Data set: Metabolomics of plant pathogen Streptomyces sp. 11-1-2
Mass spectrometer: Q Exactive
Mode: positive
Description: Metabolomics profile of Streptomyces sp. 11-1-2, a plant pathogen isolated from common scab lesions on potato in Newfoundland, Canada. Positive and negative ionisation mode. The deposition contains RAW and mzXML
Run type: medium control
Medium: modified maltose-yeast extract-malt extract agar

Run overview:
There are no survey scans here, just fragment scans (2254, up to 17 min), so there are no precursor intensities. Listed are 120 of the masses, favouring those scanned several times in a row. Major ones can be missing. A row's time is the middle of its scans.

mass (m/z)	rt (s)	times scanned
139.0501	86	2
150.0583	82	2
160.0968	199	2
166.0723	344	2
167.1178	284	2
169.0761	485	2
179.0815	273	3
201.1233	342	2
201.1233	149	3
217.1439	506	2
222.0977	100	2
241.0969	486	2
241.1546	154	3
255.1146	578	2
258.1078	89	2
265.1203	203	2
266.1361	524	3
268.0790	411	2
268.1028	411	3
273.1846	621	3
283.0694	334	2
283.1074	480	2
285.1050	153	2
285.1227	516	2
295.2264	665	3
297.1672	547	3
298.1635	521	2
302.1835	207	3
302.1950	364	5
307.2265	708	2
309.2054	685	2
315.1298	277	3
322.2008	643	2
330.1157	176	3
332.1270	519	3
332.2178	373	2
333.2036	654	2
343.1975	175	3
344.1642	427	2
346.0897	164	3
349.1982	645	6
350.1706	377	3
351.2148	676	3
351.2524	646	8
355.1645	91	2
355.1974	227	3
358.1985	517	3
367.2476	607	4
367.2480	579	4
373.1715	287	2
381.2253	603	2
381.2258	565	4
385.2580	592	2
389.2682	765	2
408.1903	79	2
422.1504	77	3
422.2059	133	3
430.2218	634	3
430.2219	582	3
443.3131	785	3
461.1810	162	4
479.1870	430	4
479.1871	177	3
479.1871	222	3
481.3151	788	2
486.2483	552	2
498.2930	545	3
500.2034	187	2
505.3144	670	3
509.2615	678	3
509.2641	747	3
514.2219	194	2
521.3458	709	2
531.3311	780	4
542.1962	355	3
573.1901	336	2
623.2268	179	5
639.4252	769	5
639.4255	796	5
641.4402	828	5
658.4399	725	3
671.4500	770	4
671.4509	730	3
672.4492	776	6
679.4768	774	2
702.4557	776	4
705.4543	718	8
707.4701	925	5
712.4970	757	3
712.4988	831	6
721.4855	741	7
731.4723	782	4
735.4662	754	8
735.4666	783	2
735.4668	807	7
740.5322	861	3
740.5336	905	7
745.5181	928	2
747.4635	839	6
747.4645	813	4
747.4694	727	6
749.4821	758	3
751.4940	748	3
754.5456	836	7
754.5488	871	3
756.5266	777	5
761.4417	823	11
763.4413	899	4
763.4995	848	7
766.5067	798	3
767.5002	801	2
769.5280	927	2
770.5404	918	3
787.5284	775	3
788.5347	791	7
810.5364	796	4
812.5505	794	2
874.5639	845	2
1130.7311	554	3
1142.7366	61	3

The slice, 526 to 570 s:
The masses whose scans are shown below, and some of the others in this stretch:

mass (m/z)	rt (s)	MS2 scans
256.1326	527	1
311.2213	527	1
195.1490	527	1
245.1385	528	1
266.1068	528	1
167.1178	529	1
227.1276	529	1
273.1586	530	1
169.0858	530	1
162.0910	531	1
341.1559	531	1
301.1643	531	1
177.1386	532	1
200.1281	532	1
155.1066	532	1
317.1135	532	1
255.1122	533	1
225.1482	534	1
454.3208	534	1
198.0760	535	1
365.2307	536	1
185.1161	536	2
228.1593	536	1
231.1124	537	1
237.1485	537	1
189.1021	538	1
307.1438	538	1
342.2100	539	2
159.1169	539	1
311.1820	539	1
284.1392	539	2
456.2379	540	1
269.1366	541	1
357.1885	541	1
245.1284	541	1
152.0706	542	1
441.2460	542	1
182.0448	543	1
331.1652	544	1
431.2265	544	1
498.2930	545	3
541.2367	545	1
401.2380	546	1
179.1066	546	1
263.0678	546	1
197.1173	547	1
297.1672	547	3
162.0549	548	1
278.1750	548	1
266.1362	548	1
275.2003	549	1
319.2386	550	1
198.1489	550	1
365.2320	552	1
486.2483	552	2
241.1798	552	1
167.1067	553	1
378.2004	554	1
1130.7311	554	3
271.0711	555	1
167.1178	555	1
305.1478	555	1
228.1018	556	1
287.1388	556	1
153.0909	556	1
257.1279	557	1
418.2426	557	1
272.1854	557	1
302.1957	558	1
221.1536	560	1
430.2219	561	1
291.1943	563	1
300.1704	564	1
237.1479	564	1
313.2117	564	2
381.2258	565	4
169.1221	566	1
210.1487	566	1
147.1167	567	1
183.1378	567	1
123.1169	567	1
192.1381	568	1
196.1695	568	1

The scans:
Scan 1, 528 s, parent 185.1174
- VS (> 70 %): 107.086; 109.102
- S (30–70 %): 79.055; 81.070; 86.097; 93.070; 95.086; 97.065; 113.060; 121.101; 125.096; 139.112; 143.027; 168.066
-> Precursor loses CH2O2 to 139.112, C2H4O2 to 125.096, CH2O2 + H2O to 121.101. Low-mass fragments fit 139.112 C9H15O+, 125.096 C8H13O+, 121.101 C9H13+, 113.060 C6H9O2+, 109.102 C8H13+, 107.086 C8H11+, 97.065 C6H9O+, 95.086 C7H11+, 93.070 C7H9+, 81.070 C6H9+, 79.055 C6H7+. No formula scored well. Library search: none.

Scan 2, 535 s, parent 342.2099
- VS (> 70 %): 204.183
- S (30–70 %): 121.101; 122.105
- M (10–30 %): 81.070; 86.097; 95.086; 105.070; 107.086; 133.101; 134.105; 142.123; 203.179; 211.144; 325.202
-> Low-mass fragments fit 142.123 C8H16NO+, 133.101 C10H13+, 121.101 C9H13+, 107.086 C8H11+, 105.070 C8H9+, 95.086 C7H11+, 86.097 C5H12N+, 81.070 C6H9+. Commonly read as 86.097 (leucine or isoleucine immonium), though other structures fit. No formula scored well. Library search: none.

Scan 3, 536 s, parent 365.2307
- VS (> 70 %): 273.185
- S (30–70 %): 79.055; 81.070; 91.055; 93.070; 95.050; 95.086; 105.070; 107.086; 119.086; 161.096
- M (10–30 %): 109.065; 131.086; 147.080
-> Low-mass fragments fit 161.096 C11H13O+, 131.086 C10H11+, 119.086 C9H11+, 109.065 C7H9O+, 107.086 C8H11+, 105.070 C8H9+, 95.086 C7H11+, 95.050 C6H7O+, 93.070 C7H9+, 91.055 C7H7+, 81.070 C6H9+, 79.055 C6H7+. Commonly read as 91.055 (benzyl or tropylium), though other structures fit. No formula scored well. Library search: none.

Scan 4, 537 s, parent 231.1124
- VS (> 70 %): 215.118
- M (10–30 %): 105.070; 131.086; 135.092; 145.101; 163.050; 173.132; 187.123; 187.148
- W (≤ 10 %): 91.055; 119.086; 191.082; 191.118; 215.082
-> Ion formula probably C13H15N2O2+. This ion alone may not settle the call.

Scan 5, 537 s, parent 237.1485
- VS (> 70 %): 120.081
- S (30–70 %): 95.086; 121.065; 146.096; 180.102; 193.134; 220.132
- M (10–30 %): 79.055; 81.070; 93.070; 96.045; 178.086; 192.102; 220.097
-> Low-mass fragments fit 121.065 C8H9O+, 95.086 C7H11+, 93.070 C7H9+, 81.070 C6H9+, 79.055 C6H7+. No formula scored well. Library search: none.

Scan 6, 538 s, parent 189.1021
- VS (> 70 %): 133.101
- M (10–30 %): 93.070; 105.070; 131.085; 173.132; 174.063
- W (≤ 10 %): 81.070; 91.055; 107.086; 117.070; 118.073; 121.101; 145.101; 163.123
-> Ion formula probably C11H13N2O+. Confidence 0.87.
Peak formulas, by exact mass: 81.070: C6H9+; 91.055: C7H7+ (loss of C4H6N2O); 93.070: C7H9+ (loss of C4H4N2O); 105.070: C8H9+ (loss of C3H4N2O); 107.086: C8H11+ (loss of C3H2N2O); 117.070: C9H9+ (loss of C2H4N2O); 121.101: C9H13+ (loss of C2N2O); 131.085: C10H11+ (loss of CH2N2O); 133.101: C10H13+ (loss of CN2O)

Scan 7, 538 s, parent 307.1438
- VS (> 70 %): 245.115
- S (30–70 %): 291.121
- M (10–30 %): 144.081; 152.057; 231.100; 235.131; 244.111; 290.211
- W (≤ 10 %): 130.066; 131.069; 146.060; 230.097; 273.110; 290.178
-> Ion formula probably C19H19N2O2+. This spectrum alone may not be enough to confirm it. Some main peaks are unassigned, so the spectrum may be mixed.

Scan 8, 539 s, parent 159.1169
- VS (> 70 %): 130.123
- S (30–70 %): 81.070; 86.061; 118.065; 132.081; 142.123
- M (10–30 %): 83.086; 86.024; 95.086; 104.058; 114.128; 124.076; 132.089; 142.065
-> Ion formula probably C12H15+. Possibly formed in the source. Some main peaks are unassigned, so the spectrum may be mixed.

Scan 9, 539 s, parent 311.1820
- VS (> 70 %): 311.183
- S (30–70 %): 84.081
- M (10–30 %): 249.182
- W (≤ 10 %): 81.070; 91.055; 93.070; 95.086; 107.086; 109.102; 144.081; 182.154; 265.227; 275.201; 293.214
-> Low-mass fragments fit 109.102 C8H13+, 107.086 C8H11+, 95.086 C7H11+, 93.070 C7H9+, 91.055 C7H7+, 84.081 C5H10N+, 81.070 C6H9+. Commonly read as 84.081 (lysine or pipecolate immonium), though other structures fit. No formula scored well. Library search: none.

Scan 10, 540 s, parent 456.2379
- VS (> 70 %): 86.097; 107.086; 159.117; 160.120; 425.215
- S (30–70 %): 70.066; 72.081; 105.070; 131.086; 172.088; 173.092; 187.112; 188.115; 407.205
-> Composition C26H34NO6+; not identified further. This scan alone may not settle the call. Confidence 0.95.
Ranked candidates for C26H33NO6 [M+H]+: COC1C=CC=CC=CCC(O)C(C)C(O)C(C)=CCCC2=CC(=O)C=C(NC(=O)C1)C2=O, p=16%; something else, p=84%
Peak formulas, by exact mass: 70.066: C4H8N+; 72.081: C4H10N+; 86.097: C5H12N+; 105.070: C8H9+; 107.086: C8H11+; 131.086: C10H11+; 159.117: C12H15+; 172.088: C12H12O+•; 187.112: C13H15O+

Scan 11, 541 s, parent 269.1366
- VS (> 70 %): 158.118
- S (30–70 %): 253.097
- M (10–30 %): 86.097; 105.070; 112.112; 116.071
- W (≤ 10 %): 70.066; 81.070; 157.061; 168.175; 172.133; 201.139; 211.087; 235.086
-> Low-mass fragments fit 158.118 C8H16NO2+, 116.071 C5H10NO2+, 112.112 C7H14N+, 105.070 C8H9+, 86.097 C5H12N+. Commonly read as 86.097 (leucine or isoleucine immonium), though other structures fit. No formula scored well. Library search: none.

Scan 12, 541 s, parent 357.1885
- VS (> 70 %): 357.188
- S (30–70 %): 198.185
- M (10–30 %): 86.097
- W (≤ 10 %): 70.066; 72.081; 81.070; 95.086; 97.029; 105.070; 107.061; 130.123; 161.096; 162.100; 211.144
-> Formula candidates: C14H25N6O5+, score 0.51. The first would be C14H24N6O5 as [M+H]+. If C14H25N6O5+: assigned product ions: 211.144 C11H19N2O2+, 130.123 C7H16NO+, 107.061 C6H7N2+, 105.070 C8H9+, 97.029 C5H5O2+, 95.086 C7H11+, 86.097 C5H12N+, 81.070 C6H9+, 72.081 C4H10N+, 70.066 C4H8N+. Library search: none.

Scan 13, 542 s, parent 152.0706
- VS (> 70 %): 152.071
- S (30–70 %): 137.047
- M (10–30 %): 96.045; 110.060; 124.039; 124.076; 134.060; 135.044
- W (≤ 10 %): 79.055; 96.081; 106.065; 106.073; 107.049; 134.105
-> Ion formula probably C8H10NO2+. This spectrum alone may not be enough to confirm it. Confidence 0.80.
Peak formulas, by exact mass: 79.055: C6H7+ (loss of C2H3NO2); 96.045: C5H6NO+ (loss of C3H4O); 96.081: C6H10N+ (loss of C2O2); 106.065: C7H8N+ (loss of CH2O2); 107.049: C7H7O+ (loss of CH3NO); 110.060: C6H8NO+ (loss of C2H2O); 124.039: C6H6NO2+ (loss of C2H4); 124.076: C7H10NO+ (loss of CO); 134.060: C8H8NO+ (loss of H2O); 135.044: C8H7O2+ (loss of NH3); 137.047: C7H7NO2+•; 152.071: precursor

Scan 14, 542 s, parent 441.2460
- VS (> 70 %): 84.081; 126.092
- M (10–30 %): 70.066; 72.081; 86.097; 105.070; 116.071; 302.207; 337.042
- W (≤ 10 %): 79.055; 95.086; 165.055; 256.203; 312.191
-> Low-mass fragments fit 126.092 C7H12NO+, 116.071 C5H10NO2+, 105.070 C8H9+, 95.086 C7H11+, 86.097 C5H12N+, 84.081 C5H10N+, 79.055 C6H7+. Commonly read as 86.097 (leucine or isoleucine immonium), 84.081 (lysine or pipecolate immonium), though other structures fit. No formula scored well. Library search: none.

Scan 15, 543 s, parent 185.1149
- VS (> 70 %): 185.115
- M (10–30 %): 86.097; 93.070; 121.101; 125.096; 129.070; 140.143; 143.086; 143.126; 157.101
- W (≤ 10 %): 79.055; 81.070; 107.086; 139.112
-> No formula scored well. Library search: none.

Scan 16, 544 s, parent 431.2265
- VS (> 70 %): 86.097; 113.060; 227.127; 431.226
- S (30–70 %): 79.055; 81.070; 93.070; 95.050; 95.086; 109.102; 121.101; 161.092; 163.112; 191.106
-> Low-mass fragments fit 163.112 C11H15O+, 161.092 C6H13N2O3+, 121.101 C9H13+, 113.060 C6H9O2+, 109.102 C8H13+, 95.086 C7H11+, 95.050 C6H7O+, 93.070 C7H9+, 86.097 C5H12N+, 81.070 C6H9+. Commonly read as 86.097 (leucine or isoleucine immonium), though other structures fit. No formula scored well. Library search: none.

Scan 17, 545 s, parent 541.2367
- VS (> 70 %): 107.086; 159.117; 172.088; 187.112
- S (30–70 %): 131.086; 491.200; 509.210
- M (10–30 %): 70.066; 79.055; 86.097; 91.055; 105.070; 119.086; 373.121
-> Ion formula probably C29H37N2O6S+. Confidence 0.64.
Peak formulas, by exact mass: 70.066: C4H8N+; 79.055: C6H7+; 86.097: C5H12N+; 91.055: C7H7+; 105.070: C8H9+; 107.086: C8H11+; 119.086: C9H11+; 131.086: C10H11+; 159.117: C12H15+; 172.088: C12H12O+•; 187.112: C13H15O+; 491.200: C28H31N2O4S+; 509.210: C28H33N2O5S+ (loss of CH4O)

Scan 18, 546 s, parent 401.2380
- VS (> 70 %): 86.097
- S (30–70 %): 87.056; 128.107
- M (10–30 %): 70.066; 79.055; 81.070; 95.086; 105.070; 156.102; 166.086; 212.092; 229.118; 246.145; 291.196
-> Low-mass fragments fit 156.102 C8H14NO2+, 128.107 C7H14NO+, 105.070 C8H9+, 95.086 C7H11+, 87.056 C3H7N2O+, 86.097 C5H12N+, 81.070 C6H9+. Commonly read as 86.097 (leucine or isoleucine immonium), though other structures fit. No formula scored well. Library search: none.

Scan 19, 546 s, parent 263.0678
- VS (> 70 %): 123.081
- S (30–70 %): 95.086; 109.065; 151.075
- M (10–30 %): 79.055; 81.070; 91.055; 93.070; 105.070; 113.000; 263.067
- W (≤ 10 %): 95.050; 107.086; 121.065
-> Ion formula probably C10H16O6P+. Confidence 0.51.
Ranked candidates for C10H15O6P [M+H]+: COP1(=O)OCC2COC(=O)C2=C(C(C)C)O1, p=13%; CCCC1=C2C(=O)OCC2COP(=O)(OC)O1, p=3%; something else, p=84%
Peak formulas, by exact mass: 79.055: C6H7+; 81.070: C6H9+; 91.055: C7H7+; 93.070: C7H9+; 95.050: C6H7O+; 95.086: C7H11+; 105.070: C8H9+; 107.086: C8H11+; 109.065: C7H9O+; 113.000: CH6O4P+; 121.065: C8H9O+; 123.081: C8H11O+; 151.075: C9H11O2+; 263.067: precursor

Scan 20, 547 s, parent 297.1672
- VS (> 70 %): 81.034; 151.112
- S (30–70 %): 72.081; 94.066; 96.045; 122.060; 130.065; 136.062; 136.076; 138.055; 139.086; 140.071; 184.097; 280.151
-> Low-mass fragments fit 139.086 C7H11N2O+, 136.076 C8H10NO+, 136.062 C5H6N5+, 130.065 C9H8N+, 122.060 C7H8NO+, 96.045 C5H6NO+, 94.066 C6H8N+, 81.034 C5H5O+. Commonly read as 136.076 (tyrosine immonium), 136.062 (protonated adenine), 130.065 (indole methylene), though other structures fit. Formula candidates: C12H21N6O3+, score 0.09. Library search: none.

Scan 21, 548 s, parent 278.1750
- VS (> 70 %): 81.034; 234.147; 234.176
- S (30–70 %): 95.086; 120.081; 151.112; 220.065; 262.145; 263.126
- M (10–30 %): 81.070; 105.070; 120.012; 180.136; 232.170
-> Likely formula C16H23NO3 ([M+H]+, ion C16H24NO3+).

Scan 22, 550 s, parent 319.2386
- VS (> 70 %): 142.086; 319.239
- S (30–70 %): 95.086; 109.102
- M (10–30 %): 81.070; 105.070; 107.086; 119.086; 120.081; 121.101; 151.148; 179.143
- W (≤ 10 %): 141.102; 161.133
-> Low-mass fragments fit 161.133 C12H17+, 151.148 C11H19+, 142.086 C7H12NO2+, 141.102 C7H13N2O+, 121.101 C9H13+, 120.081 C8H10N+, 119.086 C9H11+, 109.102 C8H13+, 107.086 C8H11+, 105.070 C8H9+, 95.086 C7H11+, 81.070 C6H9+. Commonly read as 120.081 (phenylalanine immonium), though other structures fit. Formula candidates: C19H31N2O2+, score 0.27. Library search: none.

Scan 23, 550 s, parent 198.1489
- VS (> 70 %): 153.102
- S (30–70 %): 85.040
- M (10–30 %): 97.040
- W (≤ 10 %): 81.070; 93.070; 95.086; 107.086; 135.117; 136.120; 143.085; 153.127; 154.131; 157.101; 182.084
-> Ion formula probably C11H20NO2+. Some main peaks are unassigned, so the spectrum may be mixed.

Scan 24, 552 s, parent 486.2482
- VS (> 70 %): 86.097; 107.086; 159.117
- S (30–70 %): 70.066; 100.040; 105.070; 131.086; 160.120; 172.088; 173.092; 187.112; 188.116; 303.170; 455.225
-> Low-mass fragments fit 173.092 C7H13N2O3+, 159.117 C12H15+, 131.086 C10H11+, 107.086 C8H11+, 105.070 C8H9+, 100.040 C4H6NO2+, 86.097 C5H12N+. Commonly read as 86.097 (leucine or isoleucine immonium), though other structures fit. No formula scored well. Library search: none.

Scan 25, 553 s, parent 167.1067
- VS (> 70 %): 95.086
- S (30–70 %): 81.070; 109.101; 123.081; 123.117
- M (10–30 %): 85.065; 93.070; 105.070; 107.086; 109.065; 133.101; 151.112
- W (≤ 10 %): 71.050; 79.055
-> Likely formula C10H14O2 ([M+H]+, ion C10H15O2+). Confidence 0.74.
Peak formulas, by exact mass: 71.050: C4H7O+ (loss of C6H8O); 79.055: C6H7+ (loss of C4H8O2); 81.070: C6H9+ (loss of C4H6O2); 85.065: C5H9O+ (loss of C5H6O); 93.070: C7H9+ (loss of C3H6O2); 95.086: C7H11+ (loss of C3H4O2); 105.070: C8H9+ (loss of C2H6O2); 107.086: C8H11+ (loss of C2H4O2); 109.065: C7H9O+ (loss of C3H6O); 109.101: C8H13+ (loss of C2H2O2); 123.081: C8H11O+ (loss of C2H4O); 123.117: C9H15+ (loss of CO2)

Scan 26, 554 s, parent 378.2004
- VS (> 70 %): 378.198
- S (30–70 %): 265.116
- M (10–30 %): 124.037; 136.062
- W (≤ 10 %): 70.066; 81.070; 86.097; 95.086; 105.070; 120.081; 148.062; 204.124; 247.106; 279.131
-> Low-mass fragments fit 148.062 C6H6N5+, 136.062 C5H6N5+, 120.081 C8H10N+, 105.070 C8H9+, 95.086 C7H11+, 86.097 C5H12N+, 81.070 C6H9+. Commonly read as 136.062 (protonated adenine), though other structures fit. No formula scored well. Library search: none.

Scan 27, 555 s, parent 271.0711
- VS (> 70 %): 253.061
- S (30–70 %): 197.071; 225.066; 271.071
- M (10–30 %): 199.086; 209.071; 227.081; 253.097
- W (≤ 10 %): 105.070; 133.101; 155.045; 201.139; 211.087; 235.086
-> Likely formula C14H10N2O4 ([M+H]+, ion C14H11N2O4+). Confidence 0.85.
Peak formulas, by exact mass: 155.045: C6H7N2O3+; 197.071: C12H9N2O+ (loss of C2H2O3); 199.086: C12H11N2O+ (loss of C2O3); 209.071: C13H9N2O+ (loss of CH2O3); 225.066: C13H9N2O2+ (loss of CH2O2); 227.081: C13H11N2O2+ (loss of CO2); 253.061: C14H9N2O3+ (loss of H2O); 271.071: precursor

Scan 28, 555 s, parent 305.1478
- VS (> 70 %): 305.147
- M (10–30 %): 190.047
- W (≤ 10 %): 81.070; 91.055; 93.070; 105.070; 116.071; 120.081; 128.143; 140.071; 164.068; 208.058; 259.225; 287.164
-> Low-mass fragments fit 140.071 C7H10NO2+, 128.143 C8H18N+, 120.081 C8H10N+, 116.071 C5H10NO2+, 105.070 C8H9+, 93.070 C7H9+, 91.055 C7H7+, 81.070 C6H9+. Commonly read as 120.081 (phenylalanine immonium), 91.055 (benzyl or tropylium), though other structures fit. No formula scored well. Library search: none.

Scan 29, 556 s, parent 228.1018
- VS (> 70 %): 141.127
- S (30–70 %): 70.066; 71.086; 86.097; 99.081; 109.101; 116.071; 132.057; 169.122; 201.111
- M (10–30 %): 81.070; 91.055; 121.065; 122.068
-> Ion formula probably C14H14NO2+. This ion alone may not settle the call.

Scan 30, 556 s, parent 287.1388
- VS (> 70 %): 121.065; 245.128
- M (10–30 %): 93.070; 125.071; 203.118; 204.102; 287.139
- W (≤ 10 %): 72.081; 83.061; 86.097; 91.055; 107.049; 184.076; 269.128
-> Composition C16H19N2O3+; not identified further. Confidence 0.98.
Peak formulas, by exact mass: 72.081: C4H10N+; 83.061: C4H7N2+; 86.097: C5H12N+; 91.055: C7H7+; 93.070: C7H9+; 107.049: C7H7O+; 121.065: C8H9O+; 125.071: C6H9N2O+; 184.076: C12H10NO+; 203.118: C12H15N2O+ (loss of C4H4O2); 204.102: C12H14NO2+ (loss of C4H5NO); 245.128: C14H17N2O2+ (loss of C2H2O); 269.128: C16H17N2O2+ (loss of H2O); 287.139: precursor

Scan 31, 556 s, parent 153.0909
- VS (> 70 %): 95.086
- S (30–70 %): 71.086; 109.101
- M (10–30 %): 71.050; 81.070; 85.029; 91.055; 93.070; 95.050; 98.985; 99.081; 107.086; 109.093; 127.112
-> Composition C9H13O2+; not identified further. Confidence 0.98.
Peak formulas, by exact mass: 71.050: C4H7O+ (loss of C5H6O); 71.086: C5H11+ (loss of C4H2O2); 81.070: C6H9+ (loss of C3H4O2); 85.029: C4H5O2+ (loss of C5H8); 91.055: C7H7+ (loss of C2H6O2); 93.070: C7H9+ (loss of C2H4O2); 95.050: C6H7O+ (loss of C3H6O); 95.086: C7H11+ (loss of C2H2O2); 99.081: C6H11O+ (loss of C3H2O); 107.086: C8H11+ (loss of CH2O2); 109.101: C8H13+ (loss of CO2)

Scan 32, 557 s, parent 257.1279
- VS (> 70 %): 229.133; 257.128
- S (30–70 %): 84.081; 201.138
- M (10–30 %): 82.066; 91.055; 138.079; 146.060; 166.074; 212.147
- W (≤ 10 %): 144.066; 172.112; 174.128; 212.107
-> Composition C15H17N2O2+; not identified further. Confidence 0.99. Likely class: Carboxylic acids and derivatives.
Peak formulas, by exact mass: 82.066: C5H8N+; 84.081: C5H10N+; 91.055: C7H7+; 138.079: C7H10N2O+•; 146.060: C9H8NO+; 166.074: C8H10N2O2+•; 172.112: C12H14N+ (loss of C3H3NO2); 174.128: C12H16N+ (loss of C3HNO2); 201.138: C13H17N2+ (loss of C2O2); 212.107: C14H14NO+ (loss of CH3NO); 229.133: C14H17N2O+ (loss of CO); 257.128: precursor

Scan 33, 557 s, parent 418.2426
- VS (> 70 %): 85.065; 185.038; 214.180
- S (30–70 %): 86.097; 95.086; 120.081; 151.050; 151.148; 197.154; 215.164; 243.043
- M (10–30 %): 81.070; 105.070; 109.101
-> Precursor loses C8H13NO5 to 215.164. Low-mass fragments fit 151.148 C11H19+, 151.050 C7H7N2O2+, 120.081 C8H10N+, 109.101 C8H13+, 105.070 C8H9+, 95.086 C7H11+, 86.097 C5H12N+, 85.065 C5H9O+, 81.070 C6H9+. Commonly read as 120.081 (phenylalanine immonium), 86.097 (leucine or isoleucine immonium), though other structures fit. No formula scored well. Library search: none.

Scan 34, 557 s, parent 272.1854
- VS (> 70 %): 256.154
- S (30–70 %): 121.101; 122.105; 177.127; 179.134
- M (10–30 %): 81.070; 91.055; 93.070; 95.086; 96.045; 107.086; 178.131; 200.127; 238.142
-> Composition C14H26NO4+; not identified further. Confidence 0.97.
Peak formulas, by exact mass: 81.070: C6H9+; 91.055: C7H7+; 93.070: C7H9+; 95.086: C7H11+; 107.086: C8H11+; 121.101: C9H13+; 177.127: C12H17O+

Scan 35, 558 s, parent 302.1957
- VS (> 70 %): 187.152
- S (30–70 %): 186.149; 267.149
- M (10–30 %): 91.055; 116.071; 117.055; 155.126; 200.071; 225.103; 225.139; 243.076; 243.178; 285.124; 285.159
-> Low-mass fragments fit 117.055 C5H9O3+, 116.071 C5H10NO2+, 91.055 C7H7+. No formula scored well. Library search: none.

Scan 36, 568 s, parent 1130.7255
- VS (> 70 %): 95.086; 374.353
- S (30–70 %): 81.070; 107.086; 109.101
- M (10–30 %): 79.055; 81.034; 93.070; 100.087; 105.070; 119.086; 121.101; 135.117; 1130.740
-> Composition C58H104N3O18+; not identified further. Confidence 0.98. Likely class: Macrolides and analogues.
Peak formulas, by exact mass: 79.055: C6H7+; 81.034: C5H5O+; 81.070: C6H9+; 93.070: C7H9+; 95.086: C7H11+; 100.087: C4H10N3+; 105.070: C8H9+; 107.086: C8H11+; 109.101: C8H13+; 119.086: C9H11+; 121.101: C9H13+; 135.117: C10H15+; 374.353: C24H44N3+; 1130.740: precursor

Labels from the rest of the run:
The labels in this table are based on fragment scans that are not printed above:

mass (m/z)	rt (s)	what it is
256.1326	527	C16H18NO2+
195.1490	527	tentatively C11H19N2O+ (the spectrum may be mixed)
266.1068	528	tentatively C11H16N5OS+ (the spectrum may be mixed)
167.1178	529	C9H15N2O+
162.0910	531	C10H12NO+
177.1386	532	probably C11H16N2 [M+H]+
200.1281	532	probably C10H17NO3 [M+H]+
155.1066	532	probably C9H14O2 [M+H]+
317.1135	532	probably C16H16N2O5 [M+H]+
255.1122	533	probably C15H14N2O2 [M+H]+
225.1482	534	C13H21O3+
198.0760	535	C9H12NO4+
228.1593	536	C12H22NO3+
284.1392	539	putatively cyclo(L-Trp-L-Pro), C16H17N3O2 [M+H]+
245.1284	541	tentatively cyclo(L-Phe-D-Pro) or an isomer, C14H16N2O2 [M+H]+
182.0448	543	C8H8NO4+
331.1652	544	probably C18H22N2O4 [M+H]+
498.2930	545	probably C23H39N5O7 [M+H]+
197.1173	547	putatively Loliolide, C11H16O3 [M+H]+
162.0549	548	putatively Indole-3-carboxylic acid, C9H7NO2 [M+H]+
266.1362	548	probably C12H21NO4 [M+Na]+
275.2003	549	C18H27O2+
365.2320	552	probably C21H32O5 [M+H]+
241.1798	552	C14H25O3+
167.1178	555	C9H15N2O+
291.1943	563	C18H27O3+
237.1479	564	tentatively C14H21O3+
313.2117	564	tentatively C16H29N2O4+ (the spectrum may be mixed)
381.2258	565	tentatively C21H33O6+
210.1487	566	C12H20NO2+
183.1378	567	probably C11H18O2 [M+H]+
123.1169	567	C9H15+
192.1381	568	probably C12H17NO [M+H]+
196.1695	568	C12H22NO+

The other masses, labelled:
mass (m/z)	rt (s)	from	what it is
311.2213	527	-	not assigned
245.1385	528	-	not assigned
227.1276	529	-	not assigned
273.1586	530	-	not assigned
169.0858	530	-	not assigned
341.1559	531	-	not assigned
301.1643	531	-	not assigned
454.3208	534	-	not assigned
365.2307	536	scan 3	not assigned
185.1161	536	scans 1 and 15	not assigned
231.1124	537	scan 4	tentatively C13H15N2O2+
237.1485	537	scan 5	not assigned
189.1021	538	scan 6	tentatively C11H13N2O+
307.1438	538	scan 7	tentatively C19H19N2O2+ (the spectrum may be mixed)
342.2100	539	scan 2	not assigned
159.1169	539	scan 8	tentatively C12H15+ (the spectrum may be mixed)
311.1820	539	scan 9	not assigned
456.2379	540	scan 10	probably C26H34NO6+
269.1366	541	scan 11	not assigned
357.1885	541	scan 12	not assigned
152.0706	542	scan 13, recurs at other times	tentatively C8H10NO2+ (perhaps background, or a peak's tail)
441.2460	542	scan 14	not assigned
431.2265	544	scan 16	not assigned
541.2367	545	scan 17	tentatively C29H37N2O6S+
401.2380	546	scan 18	not assigned
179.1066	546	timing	probably [M+H-H2O]+ of the molecule that gives 197.1173 (putatively Loliolide)
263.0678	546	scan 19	tentatively C10H16O6P+
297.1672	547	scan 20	not assigned
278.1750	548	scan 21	probably C16H23NO3 [M+H]+
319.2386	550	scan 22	not assigned
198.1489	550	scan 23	tentatively C11H20NO2+ (the spectrum may be mixed)
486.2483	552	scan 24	not assigned
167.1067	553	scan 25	probably C10H14O2 [M+H]+
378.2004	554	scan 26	not assigned
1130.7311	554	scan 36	C58H104N3O18+
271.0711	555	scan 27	probably C14H10N2O4 [M+H]+
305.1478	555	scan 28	not assigned
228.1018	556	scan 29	tentatively C14H14NO2+
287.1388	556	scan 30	C16H19N2O3+
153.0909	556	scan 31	C9H13O2+
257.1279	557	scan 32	C15H17N2O2+
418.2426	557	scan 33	not assigned
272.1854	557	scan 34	C14H26NO4+
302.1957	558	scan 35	not assigned
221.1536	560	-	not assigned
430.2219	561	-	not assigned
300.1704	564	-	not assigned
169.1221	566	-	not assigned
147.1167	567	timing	probably [M+H-2H2O]+ of the molecule that gives 183.1378 (C11H18O2)

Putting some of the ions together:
- At 547 s, 2 masses probably come from one molecule, putatively Loliolide (C11H16O3): 197.1173 [M+H]+ and 179.1066 [M+H-H2O]+.
- At 567 s, 2 masses probably come from one molecule, C11H18O2: 183.1378 [M+H]+ and 147.1167 [M+H-2H2O]+.